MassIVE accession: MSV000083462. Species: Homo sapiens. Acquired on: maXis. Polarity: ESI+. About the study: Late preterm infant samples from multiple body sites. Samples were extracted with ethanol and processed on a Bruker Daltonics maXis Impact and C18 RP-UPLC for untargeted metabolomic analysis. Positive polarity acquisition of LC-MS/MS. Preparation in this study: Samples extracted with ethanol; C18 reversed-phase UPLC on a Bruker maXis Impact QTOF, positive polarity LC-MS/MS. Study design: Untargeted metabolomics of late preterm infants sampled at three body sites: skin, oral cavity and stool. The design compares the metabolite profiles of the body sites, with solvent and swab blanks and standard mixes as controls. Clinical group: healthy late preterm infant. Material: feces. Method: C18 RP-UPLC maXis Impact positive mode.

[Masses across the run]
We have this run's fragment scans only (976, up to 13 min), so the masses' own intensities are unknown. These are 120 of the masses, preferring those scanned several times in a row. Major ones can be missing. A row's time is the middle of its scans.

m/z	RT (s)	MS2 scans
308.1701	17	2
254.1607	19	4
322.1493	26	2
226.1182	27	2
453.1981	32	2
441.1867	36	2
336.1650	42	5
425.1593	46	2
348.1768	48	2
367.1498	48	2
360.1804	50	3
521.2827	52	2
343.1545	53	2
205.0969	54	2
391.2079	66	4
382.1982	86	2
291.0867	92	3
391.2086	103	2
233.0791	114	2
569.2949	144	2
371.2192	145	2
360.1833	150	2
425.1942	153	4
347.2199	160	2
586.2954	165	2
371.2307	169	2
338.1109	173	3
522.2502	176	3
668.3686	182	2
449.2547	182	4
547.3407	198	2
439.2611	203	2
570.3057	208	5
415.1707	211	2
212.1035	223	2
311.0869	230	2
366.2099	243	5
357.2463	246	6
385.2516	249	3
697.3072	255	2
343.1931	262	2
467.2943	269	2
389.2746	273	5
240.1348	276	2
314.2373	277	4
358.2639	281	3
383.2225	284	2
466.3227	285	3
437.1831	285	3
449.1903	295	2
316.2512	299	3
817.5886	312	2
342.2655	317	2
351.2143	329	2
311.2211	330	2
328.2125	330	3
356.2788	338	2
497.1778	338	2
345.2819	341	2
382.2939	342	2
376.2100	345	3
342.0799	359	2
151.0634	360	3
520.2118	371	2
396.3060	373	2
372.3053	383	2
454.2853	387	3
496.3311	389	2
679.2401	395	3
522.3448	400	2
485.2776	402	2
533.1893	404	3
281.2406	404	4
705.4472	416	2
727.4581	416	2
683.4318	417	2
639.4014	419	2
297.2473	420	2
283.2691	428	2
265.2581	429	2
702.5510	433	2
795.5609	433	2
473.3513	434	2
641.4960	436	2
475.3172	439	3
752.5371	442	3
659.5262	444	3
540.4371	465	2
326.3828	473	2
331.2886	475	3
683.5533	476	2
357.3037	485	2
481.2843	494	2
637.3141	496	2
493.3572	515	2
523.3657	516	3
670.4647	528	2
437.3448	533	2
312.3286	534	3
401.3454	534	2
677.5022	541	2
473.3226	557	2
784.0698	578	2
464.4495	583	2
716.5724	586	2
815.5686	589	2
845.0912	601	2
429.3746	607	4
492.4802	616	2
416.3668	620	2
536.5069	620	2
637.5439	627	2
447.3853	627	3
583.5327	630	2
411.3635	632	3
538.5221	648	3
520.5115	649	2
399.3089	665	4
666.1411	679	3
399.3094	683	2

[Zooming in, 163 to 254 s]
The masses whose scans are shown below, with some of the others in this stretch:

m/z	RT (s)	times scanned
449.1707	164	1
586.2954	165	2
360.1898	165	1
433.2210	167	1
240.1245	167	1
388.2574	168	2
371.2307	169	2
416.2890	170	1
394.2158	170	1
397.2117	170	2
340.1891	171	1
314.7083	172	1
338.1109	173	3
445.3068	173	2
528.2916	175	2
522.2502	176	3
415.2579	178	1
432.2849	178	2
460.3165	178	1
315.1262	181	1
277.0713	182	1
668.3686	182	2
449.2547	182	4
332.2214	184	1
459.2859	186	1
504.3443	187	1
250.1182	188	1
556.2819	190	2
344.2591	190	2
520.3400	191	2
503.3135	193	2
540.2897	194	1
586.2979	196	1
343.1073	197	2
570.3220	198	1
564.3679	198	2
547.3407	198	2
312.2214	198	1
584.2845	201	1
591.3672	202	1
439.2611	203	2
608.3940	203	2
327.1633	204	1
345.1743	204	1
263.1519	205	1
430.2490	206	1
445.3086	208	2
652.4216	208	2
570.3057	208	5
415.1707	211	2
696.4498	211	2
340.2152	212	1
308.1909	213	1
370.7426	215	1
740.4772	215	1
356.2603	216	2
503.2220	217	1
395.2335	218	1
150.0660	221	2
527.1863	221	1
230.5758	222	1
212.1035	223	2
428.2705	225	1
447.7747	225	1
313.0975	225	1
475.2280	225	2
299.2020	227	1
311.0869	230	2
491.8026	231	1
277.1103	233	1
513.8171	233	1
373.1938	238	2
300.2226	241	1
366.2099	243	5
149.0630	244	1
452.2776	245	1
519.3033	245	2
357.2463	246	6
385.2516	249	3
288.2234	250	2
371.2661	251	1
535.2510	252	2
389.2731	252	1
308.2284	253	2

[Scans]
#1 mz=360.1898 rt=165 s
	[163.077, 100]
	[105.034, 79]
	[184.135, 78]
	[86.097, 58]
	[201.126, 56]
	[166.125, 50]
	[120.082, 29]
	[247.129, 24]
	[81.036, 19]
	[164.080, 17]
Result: Tentative composition C19H26N3O4+. A better scan would help confirm this.
Candidates for C19H25N3O4 [M+H]+, with the chance of each: Pro-Phe-Pro, O=C(NC(Cc1ccccc1)C(=O)N1CCCC1C(=O)O)C1CCCN1: 0.36; Phe-Pro-Pro, NC(Cc1ccccc1)C(=O)N1CCCC1C(=O)N1CCCC1C(=O)O: 0.05; none of these: 0.59

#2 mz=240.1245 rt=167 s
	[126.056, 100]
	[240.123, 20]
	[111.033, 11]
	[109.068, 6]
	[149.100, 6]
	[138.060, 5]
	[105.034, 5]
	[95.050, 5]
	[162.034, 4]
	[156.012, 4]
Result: Tentative composition C12H18NO4+.

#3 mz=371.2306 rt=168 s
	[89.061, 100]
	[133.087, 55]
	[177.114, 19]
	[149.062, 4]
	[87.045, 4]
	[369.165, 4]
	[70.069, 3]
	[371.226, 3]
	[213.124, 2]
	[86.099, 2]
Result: C16H34O9, seen as [M+H]+; assigned to Octaethylene glycol, OCCOCCOCCOCCOCCOCCOCCOCCO. Likely class: Organooxygen compounds.
Candidates for C16H34O9 [M+H]+, with the chance of each: Octaethylene glycol, OCCOCCOCCOCCOCCOCCOCCOCCO: 0.90; none of these: 0.10

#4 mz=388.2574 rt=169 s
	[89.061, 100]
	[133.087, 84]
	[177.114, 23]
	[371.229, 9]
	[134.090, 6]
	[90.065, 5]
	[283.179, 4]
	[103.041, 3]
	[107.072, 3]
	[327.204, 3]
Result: Appears at about the same time as scan 3, and together they fit one molecule, C16H34O9, as [M+H]+ there and [M+NH4]+ here. Likely Octaethylene glycol, OCCOCCOCCOCCOCCOCCOCCOCCO (C16H34O9, [M+NH4]+). Likely class: Organooxygen compounds.
Candidates for C16H34O9 [M+NH4]+, with the chance of each: Octaethylene glycol, OCCOCCOCCOCCOCCOCCOCCOCCO: 0.87; none of these: 0.13

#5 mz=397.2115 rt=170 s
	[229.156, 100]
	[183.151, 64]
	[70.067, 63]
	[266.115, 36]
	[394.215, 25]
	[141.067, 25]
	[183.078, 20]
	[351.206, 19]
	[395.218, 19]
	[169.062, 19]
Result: C18H29N4O6+; most likely C18H28N4O6 as [M+H]+. No structure assigned. A better scan would help confirm this.
Candidates for C18H28N4O6 [M+H]+, with the chance of each: CCC(C)C(NC(=O)C1CCCN1C(=O)CNC(=O)C1CCC(=O)N1)C(=O)O (in silico): 0.07; CC(C)CC(NC(=O)C1CCCN1C(=O)CNC(=O)C1CCC(=O)N1)C(=O)O (in silico): 0.03; none of these: 0.90

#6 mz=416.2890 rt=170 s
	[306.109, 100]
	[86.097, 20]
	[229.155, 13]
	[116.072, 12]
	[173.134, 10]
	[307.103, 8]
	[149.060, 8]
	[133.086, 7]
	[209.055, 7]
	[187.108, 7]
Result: Tentative composition C18H42NO9+. A better scan would help confirm this. Much of the strong signal is not assigned to this ion.

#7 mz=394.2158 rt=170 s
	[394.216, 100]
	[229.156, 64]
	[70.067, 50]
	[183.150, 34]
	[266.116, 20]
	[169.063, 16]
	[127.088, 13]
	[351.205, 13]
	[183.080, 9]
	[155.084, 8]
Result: Tentative composition C23H28N3O3+. A better scan would help confirm this.
Candidates for C23H27N3O3 [M+H]+, with the chance of each: CCOc1cc(C(=O)N(C)CCCc2cc(-c3ccccc3)n[nH]2)ccc1OC: 0.05; CCOc1ccc(C(=O)NCCCc2cn(-c3ccccc3)nc2C)cc1OC: 0.03; CCOc1ccc(C(=O)N2CCCN(Cc3ccc(C#N)cc3)CC2)cc1OC: 0.03; none of these: 0.89

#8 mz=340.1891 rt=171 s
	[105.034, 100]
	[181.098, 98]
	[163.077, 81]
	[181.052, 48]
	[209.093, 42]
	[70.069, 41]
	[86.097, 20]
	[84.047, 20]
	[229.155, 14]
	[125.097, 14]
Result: C16H26N3O5+; most likely C16H25N3O5 as [M+H]+. No structure assigned. A better scan would help confirm this.

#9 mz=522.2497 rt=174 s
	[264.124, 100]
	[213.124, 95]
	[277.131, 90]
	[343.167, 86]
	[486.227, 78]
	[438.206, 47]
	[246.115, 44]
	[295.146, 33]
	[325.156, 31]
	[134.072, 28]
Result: C25H36N3O9+; most likely C25H35N3O9 as [M+H]+. No structure assigned. Likely class: Carboxylic acids and derivatives.
Candidates for C25H35N3O9 [M+H]+, with the chance of each: O=C(CNC(Cc1ccccc1)C(=O)N1CCCC1C(=O)N1CCCC1C(=O)O)C(O)C(O)C(O)CO (in silico): 0.14; O=C(O)C1CCCN1C(=O)C1CCCN1C(=O)C(Cc1ccccc1)NCC1(O)OC(CO)C(O)C1O (in silico): 0.04; none of these: 0.82

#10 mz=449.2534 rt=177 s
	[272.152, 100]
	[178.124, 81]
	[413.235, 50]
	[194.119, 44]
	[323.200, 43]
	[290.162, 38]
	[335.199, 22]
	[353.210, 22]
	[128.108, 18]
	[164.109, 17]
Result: Tentative composition C20H37N2O9+. A better scan would help confirm this.

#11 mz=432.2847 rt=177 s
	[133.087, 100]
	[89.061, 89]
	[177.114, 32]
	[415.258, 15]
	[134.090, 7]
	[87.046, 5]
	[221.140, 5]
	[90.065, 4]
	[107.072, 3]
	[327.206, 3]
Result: Likely Nonaethylene glycol, OCCOCCOCCOCCOCCOCCOCCOCCOCCO (C18H38O10, [M+NH4]+). Likely class: Organooxygen compounds.
Candidates for C18H38O10 [M+NH4]+, with the chance of each: Nonaethylene glycol, OCCOCCOCCOCCOCCOCCOCCOCCOCCO: 0.88; none of these: 0.12

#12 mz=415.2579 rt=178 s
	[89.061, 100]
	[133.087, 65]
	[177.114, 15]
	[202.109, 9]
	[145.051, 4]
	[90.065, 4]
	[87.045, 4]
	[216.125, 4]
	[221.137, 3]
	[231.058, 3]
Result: Comes out with scan 11, and together they fit one molecule, C18H38O10, as [M+NH4]+ there and [M+H]+ here. Likely Nonaethylene glycol, OCCOCCOCCOCCOCCOCCOCCOCCOCCO (C18H38O10, [M+H]+). Likely class: Organooxygen compounds.
Candidates for C18H38O10 [M+H]+, with the chance of each: Nonaethylene glycol, OCCOCCOCCOCCOCCOCCOCCOCCOCCO: 0.78; none of these: 0.22

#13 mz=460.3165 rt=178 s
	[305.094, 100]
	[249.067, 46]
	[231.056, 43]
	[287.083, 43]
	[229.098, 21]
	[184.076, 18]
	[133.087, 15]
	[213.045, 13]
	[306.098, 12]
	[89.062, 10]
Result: Tentative composition C20H46NO10+. A better scan would help confirm this. Much of the strong signal is not assigned to this ion.

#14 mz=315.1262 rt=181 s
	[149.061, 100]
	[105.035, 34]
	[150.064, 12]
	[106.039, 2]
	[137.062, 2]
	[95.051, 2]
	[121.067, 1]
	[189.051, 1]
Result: Likely Diethylene glycol dibenzoate, O=C(OCCOCCOC(=O)c1ccccc1)c1ccccc1 or a close isomer (C18H18O5, [M+H]+).
Candidates for C18H18O5 [M+H]+, with the chance of each: Diethylene glycol dibenzoate, O=C(OCCOCCOC(=O)c1ccccc1)c1ccccc1: 0.48; none of these: 0.52

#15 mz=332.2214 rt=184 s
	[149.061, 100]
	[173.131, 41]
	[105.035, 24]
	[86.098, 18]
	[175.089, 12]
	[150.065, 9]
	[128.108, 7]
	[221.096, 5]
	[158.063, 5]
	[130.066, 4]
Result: C15H30N3O5+; most likely C15H29N3O5 as [M+H]+. No structure assigned. A better scan would help confirm this.
Candidates for C15H29N3O5 [M+H]+, with the chance of each: Ser-Leu-Leu, CC(C)CC(NC(=O)C(CC(C)C)NC(=O)C(N)CO)C(=O)O: 0.11; Ser-Ile-Leu, CCC(C)C(NC(=O)C(N)CO)C(=O)NC(CC(C)C)C(=O)O: 0.03; Ser-Leu-Ile, CCC(C)C(NC(=O)C(CC(C)C)NC(=O)C(N)CO)C(=O)O: 0.03; Ser-Ile-Ile, CCC(C)C(NC(=O)C(NC(=O)C(N)CO)C(C)CC)C(=O)O: 0.03; none of these: 0.80

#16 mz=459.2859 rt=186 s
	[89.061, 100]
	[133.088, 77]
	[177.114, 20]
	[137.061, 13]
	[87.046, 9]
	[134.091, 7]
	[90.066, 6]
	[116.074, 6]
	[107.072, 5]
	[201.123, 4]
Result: Likely decaethylene glycol, OCCOCCOCCOCCOCCOCCOCCOCCOCCOCCO (C20H42O11, [M+H]+). Likely class: Organooxygen compounds.
Candidates for C20H42O11 [M+H]+, with the chance of each: decaethylene glycol, OCCOCCOCCOCCOCCOCCOCCOCCOCCOCCO: 0.83; none of these: 0.17

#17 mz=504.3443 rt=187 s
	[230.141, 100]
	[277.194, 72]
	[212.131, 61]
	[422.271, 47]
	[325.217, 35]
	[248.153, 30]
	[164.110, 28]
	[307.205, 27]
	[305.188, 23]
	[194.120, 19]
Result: Tentative composition C22H50NO11+. A better scan would help confirm this.

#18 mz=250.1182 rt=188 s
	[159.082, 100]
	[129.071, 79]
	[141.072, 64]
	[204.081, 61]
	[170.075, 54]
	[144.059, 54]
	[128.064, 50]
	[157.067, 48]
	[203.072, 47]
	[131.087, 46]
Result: Tentative composition C14H17O4+. What was isolated is the M+1 isotope of that ion.

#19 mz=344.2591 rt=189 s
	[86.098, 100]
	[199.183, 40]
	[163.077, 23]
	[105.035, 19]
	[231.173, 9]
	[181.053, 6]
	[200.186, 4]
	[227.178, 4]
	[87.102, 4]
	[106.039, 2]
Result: C17H34N3O4+; most likely C17H33N3O4 as [M+H]+. No structure assigned. A better scan would help confirm this.

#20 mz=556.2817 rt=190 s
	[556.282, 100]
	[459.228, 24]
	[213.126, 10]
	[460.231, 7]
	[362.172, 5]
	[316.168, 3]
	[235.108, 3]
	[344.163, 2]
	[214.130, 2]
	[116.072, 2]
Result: Tentative composition C26H39N5NaO7+. A better scan would help confirm this.

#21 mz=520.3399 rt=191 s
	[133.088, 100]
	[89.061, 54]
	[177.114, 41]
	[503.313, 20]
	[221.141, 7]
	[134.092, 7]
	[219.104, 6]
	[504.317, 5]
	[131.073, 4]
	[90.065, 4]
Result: Likely undecaethylene glycol, OCCOCCOCCOCCOCCOCCOCCOCCOCCOCCOCCO (C22H46O12, [M+NH4]+).
Candidates for C22H46O12 [M+NH4]+, with the chance of each: undecaethylene glycol, OCCOCCOCCOCCOCCOCCOCCOCCOCCOCCOCCO: 0.85; none of these: 0.15

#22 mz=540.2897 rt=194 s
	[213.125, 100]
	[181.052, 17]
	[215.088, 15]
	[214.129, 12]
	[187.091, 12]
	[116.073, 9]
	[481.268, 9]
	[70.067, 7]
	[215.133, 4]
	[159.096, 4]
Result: C25H42N5O6S+; most likely C25H41N5O6S as [M+H]+. No structure assigned. A better scan would help confirm this.

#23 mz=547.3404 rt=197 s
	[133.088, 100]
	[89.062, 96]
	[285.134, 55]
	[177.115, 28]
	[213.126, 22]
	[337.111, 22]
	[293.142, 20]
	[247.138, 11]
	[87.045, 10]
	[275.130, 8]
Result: Likely dodecaethylene glycol, OCCOCCOCCOCCOCCOCCOCCOCCOCCOCCOCCOCCO (C24H50O13, [M+H]+).
Candidates for C24H50O13 [M+H]+, with the chance of each: dodecaethylene glycol, OCCOCCOCCOCCOCCOCCOCCOCCOCCOCCOCCOCCO: 0.78; none of these: 0.22

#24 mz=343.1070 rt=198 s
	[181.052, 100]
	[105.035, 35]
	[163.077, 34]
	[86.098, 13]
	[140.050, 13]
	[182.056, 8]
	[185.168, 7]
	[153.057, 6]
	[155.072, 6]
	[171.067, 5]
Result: [M+H-H2O]+ of C15H20O10; a weak lead is COc1cc(C(=O)OCC2OC(O)C(O)C(O)C2O)cc(OC)c1O or something close to it.
Candidates for C15H20O10 [M+H-H2O]+, with the chance of each: COc1cc(C(=O)OCC2OC(O)C(O)C(O)C2O)cc(OC)c1O: 0.30; Benzoic acid + 1O, 2MeO, O-Hex, COc1cc(C(=O)OC2OC(CO)C(O)C(O)C2O)cc(OC)c1O: 0.08; COc1cc(C(=O)OC2C(O)OC(CO)C(O)C2O)cc(OC)c1O: 0.05; COc1cc(C(=O)OC2C(O)C(O)OC(CO)C2O)cc(OC)c1O (in silico): 0.04; none of these: 0.53

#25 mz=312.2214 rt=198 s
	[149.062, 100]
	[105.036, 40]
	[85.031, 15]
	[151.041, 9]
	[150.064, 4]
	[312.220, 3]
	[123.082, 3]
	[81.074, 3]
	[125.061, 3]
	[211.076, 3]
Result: Tentative composition C17H30NO4+. A better scan would help confirm this.

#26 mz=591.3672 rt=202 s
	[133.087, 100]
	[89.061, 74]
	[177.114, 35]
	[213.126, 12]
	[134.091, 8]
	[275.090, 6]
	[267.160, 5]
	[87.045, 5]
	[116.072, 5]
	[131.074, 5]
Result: C26H54O14, seen as [M+H]+; assigned to HO-PEG13-OH, OCCOCCOCCOCCOCCOCCOCCOCCOCCOCCOCCOCCOCCO. Likely class: Organooxygen compounds.
Candidates for C26H54O14 [M+H]+, with the chance of each: HO-PEG13-OH, OCCOCCOCCOCCOCCOCCOCCOCCOCCOCCOCCOCCOCCO: 0.92; none of these: 0.08

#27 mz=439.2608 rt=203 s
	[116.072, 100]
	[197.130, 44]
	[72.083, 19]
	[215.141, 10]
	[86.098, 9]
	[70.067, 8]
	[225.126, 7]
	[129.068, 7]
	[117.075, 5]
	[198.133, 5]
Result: Tentative composition C21H35N4O6+. A better scan would help confirm this.

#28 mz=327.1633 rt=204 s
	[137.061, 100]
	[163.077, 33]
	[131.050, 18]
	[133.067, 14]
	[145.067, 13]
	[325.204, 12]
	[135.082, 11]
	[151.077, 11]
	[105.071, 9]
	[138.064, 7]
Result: Tentative composition C20H23O4+. A better scan would help confirm this.
Candidates for C20H26O6 [M+H-2H2O]+, with the chance of each: Secoisolariciresinol, COc1cc(CC(CO)C(CO)Cc2ccc(O)c(OC)c2)ccc1O: 0.26; none of these: 0.74

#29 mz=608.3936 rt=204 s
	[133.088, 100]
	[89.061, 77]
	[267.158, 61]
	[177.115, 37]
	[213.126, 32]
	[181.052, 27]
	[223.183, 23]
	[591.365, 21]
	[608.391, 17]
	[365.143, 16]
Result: Appears at about the same time as scan 26, and together they fit one molecule, C26H54O14, as [M+H]+ there and [M+NH4]+ here. That would make the ion C26H58NO14+.

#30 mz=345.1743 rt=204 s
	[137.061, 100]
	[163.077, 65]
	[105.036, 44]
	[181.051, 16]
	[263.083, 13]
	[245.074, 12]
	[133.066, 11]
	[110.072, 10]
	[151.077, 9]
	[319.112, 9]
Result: The ion is C20H25O5+.
Candidates, with the chance of each: COc1cc(CCC(O)CC(=O)CCc2ccc(O)cc2)ccc1O as [M+H]+: 0.06; Secoisolariciresinol, COc1cc(CC(CO)C(CO)Cc2ccc(O)c(OC)c2)ccc1O as [M+H-H2O]+: 0.04; none of these: 0.90

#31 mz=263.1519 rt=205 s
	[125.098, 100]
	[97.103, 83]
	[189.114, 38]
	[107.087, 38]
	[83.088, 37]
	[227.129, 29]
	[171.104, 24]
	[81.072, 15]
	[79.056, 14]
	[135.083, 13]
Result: Tentative composition C12H23O6+. A better scan would help confirm this.

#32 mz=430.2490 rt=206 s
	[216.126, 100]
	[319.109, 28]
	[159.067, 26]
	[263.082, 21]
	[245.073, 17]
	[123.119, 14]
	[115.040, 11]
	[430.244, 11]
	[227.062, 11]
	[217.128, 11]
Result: Tentative composition C21H36NO8+. A better scan would help confirm this.
Candidates for C21H35NO8 [M+H]+, with the chance of each: COC(=O)CCC(=O)OCCN1C(C)(C)CC(OC(=O)CCC(=O)OC)CC1(C)C: 0.19; CC1(C)CC(OC(=O)CCCC(=O)O)CC(C)(C)N1CCOC(=O)CCCC(=O)O (in silico): 0.04; none of these: 0.77

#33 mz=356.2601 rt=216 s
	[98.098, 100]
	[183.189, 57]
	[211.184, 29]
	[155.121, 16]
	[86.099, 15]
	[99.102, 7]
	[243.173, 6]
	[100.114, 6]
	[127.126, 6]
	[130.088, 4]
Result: Tentative composition C18H34N3O4+. Much of the strong signal is not assigned to this ion.

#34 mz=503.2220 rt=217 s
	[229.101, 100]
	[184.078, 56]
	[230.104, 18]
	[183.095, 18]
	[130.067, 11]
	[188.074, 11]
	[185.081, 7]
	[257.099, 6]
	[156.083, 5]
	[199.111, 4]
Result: C24H31N4O8+; most likely C24H30N4O8 as [M+H]+. No structure assigned.
Candidates for C24H30N4O8 [M+H]+, with the chance of each: CC(C)C(NC(=O)C1(C)NC(C(=O)O)Cc2c1[nH]c1ccccc21)C(=O)NC(CCC(=O)O)C(=O)O (in silico): 0.21; none of these: 0.79

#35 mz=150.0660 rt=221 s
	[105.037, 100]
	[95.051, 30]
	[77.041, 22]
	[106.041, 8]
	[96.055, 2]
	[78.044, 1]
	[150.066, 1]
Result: C7H8N3O+; most likely C7H7N3O as [M+H]+. No structure assigned. Much of the strong signal is not assigned to this ion.

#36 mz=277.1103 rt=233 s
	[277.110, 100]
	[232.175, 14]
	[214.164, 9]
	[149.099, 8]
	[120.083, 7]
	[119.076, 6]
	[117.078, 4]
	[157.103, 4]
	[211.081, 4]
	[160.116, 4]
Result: Tentative composition C15H17O5+. A better scan would help confirm this.

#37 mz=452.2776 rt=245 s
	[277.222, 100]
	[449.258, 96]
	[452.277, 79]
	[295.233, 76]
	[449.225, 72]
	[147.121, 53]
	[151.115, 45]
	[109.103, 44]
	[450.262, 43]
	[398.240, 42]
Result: The ion is C26H39NNaO4+. Another ion of the same compound would help confirm this.

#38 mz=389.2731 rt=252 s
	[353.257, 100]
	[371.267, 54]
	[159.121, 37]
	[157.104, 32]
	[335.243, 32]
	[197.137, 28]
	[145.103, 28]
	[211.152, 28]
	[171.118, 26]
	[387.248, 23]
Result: Tentative composition C24H37O4+. A better scan would help confirm this.

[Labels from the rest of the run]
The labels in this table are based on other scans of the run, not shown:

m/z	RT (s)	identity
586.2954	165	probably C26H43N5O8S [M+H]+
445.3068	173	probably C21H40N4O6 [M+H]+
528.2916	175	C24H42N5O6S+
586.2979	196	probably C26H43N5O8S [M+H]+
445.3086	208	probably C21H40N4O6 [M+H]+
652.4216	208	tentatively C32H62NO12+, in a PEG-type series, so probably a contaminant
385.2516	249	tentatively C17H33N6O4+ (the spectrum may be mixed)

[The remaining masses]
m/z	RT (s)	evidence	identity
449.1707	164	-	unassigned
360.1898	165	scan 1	tentatively C19H26N3O4+
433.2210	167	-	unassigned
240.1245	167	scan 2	tentatively C12H18NO4+
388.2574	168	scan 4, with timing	probably [M+NH4]+ of the molecule that gives 371.2307 (Octaethylene glycol), usually a lab contaminant
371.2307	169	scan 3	Octaethylene glycol, C16H34O9 [M+H]+, usually a lab contaminant
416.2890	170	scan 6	tentatively C18H42NO9+ (the spectrum may be mixed)
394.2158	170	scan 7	tentatively C23H28N3O3+
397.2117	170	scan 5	probably C18H28N4O6 [M+H]+
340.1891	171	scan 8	probably C16H25N3O5 [M+H]+
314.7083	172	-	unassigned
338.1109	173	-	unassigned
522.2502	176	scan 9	probably C25H35N3O9 [M+H]+
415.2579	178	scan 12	likely Nonaethylene glycol, C18H38O10 [M+H]+, usually a lab contaminant
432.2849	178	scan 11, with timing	probably [M+NH4]+ of the molecule that gives 415.2579 (likely Nonaethylene glycol), usually a lab contaminant
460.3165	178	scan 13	tentatively C20H46NO10+ (the spectrum may be mixed)
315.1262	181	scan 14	likely Diethylene glycol dibenzoate or an isomer, C18H18O5 [M+H]+, usually a lab contaminant
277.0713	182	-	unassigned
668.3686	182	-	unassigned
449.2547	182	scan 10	tentatively C20H37N2O9+
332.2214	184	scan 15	probably C15H29N3O5 [M+H]+
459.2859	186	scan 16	likely decaethylene glycol, C20H42O11 [M+H]+, usually a lab contaminant
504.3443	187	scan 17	tentatively C22H50NO11+
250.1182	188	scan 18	perhaps an isotope peak of C14H17O4+
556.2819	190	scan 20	tentatively C26H39N5NaO7+
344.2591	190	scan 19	probably C17H33N3O4 [M+H]+
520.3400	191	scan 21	likely undecaethylene glycol, C22H46O12 [M+NH4]+, usually a lab contaminant
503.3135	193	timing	probably [M+H]+ of the molecule that gives 520.3400 (likely undecaethylene glycol), usually a lab contaminant
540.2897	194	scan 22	probably C25H41N5O6S [M+H]+
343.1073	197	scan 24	tentatively COc1cc(C(=O)OCC2OC(O)C(O)C(O)C2O)cc(OC)c1O or an isomer, C15H20O10 [M+H-H2O]+
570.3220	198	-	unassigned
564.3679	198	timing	probably [M+NH4]+ of the molecule that gives 547.3407 (likely dodecaethylene glycol), usually a lab contaminant
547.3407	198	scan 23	likely dodecaethylene glycol, C24H50O13 [M+H]+, usually a lab contaminant
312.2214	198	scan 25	tentatively C17H30NO4+
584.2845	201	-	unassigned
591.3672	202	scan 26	HO-PEG13-OH, C26H54O14 [M+H]+, usually a lab contaminant
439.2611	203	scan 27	tentatively C21H35N4O6+
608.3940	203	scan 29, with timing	probably [M+NH4]+ of the molecule that gives 591.3672 (HO-PEG13-OH), usually a lab contaminant
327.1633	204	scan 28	tentatively C20H23O4+
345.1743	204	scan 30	C20H25O5+
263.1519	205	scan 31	tentatively C12H23O6+
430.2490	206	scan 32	tentatively C21H36NO8+
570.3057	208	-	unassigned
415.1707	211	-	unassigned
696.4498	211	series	likely a PEG-type polymer or detergent, one of a series with steps of C2H4O
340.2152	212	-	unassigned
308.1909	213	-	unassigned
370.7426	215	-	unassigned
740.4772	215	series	likely a PEG-type polymer or detergent, one of a series with steps of C2H4O
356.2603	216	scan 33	tentatively C18H34N3O4+ (the spectrum may be mixed)
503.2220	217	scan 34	probably C24H30N4O8 [M+H]+
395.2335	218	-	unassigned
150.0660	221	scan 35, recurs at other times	probably C7H7N3O [M+H]+ (the spectrum may be mixed) (perhaps background, or a peak's tail)
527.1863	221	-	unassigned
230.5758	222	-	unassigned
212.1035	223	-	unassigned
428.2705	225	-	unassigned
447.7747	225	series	likely a PEG-type polymer or detergent, one of a series with steps of C2H4O
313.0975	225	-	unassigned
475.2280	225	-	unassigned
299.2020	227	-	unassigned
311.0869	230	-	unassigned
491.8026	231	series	likely a PEG-type polymer or detergent, one of a series with steps of C2H4O
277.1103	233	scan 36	tentatively C15H17O5+
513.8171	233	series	likely a PEG-type polymer or detergent, one of a series with steps of C2H4O
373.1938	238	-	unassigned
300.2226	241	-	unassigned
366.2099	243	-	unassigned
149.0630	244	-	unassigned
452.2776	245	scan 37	probably C26H39NNaO4+
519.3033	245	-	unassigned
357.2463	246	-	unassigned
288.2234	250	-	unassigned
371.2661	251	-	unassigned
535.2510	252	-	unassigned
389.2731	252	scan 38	tentatively C24H37O4+
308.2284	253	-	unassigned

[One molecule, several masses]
- At 169 s, 2 masses probably come from one molecule, Octaethylene glycol (C16H34O9), usually a lab contaminant: 371.2307 [M+H]+ and 388.2574 [M+NH4]+.
- At 178 s, 2 masses probably come from one molecule, likely Nonaethylene glycol (C18H38O10), usually a lab contaminant: 415.2579 [M+H]+ and 432.2849 [M+NH4]+.
- At 191 s, 2 masses probably come from one molecule, likely undecaethylene glycol (C22H46O12), usually a lab contaminant: 520.3400 [M+NH4]+ and 503.3135 [M+H]+.
- At 198 s, 2 masses probably come from one molecule, likely dodecaethylene glycol (C24H50O13), usually a lab contaminant: 547.3407 [M+H]+ and 564.3679 [M+NH4]+.
- At 202 s, 2 masses probably come from one molecule, HO-PEG13-OH (C26H54O14), usually a lab contaminant: 591.3672 [M+H]+ and 608.3940 [M+NH4]+.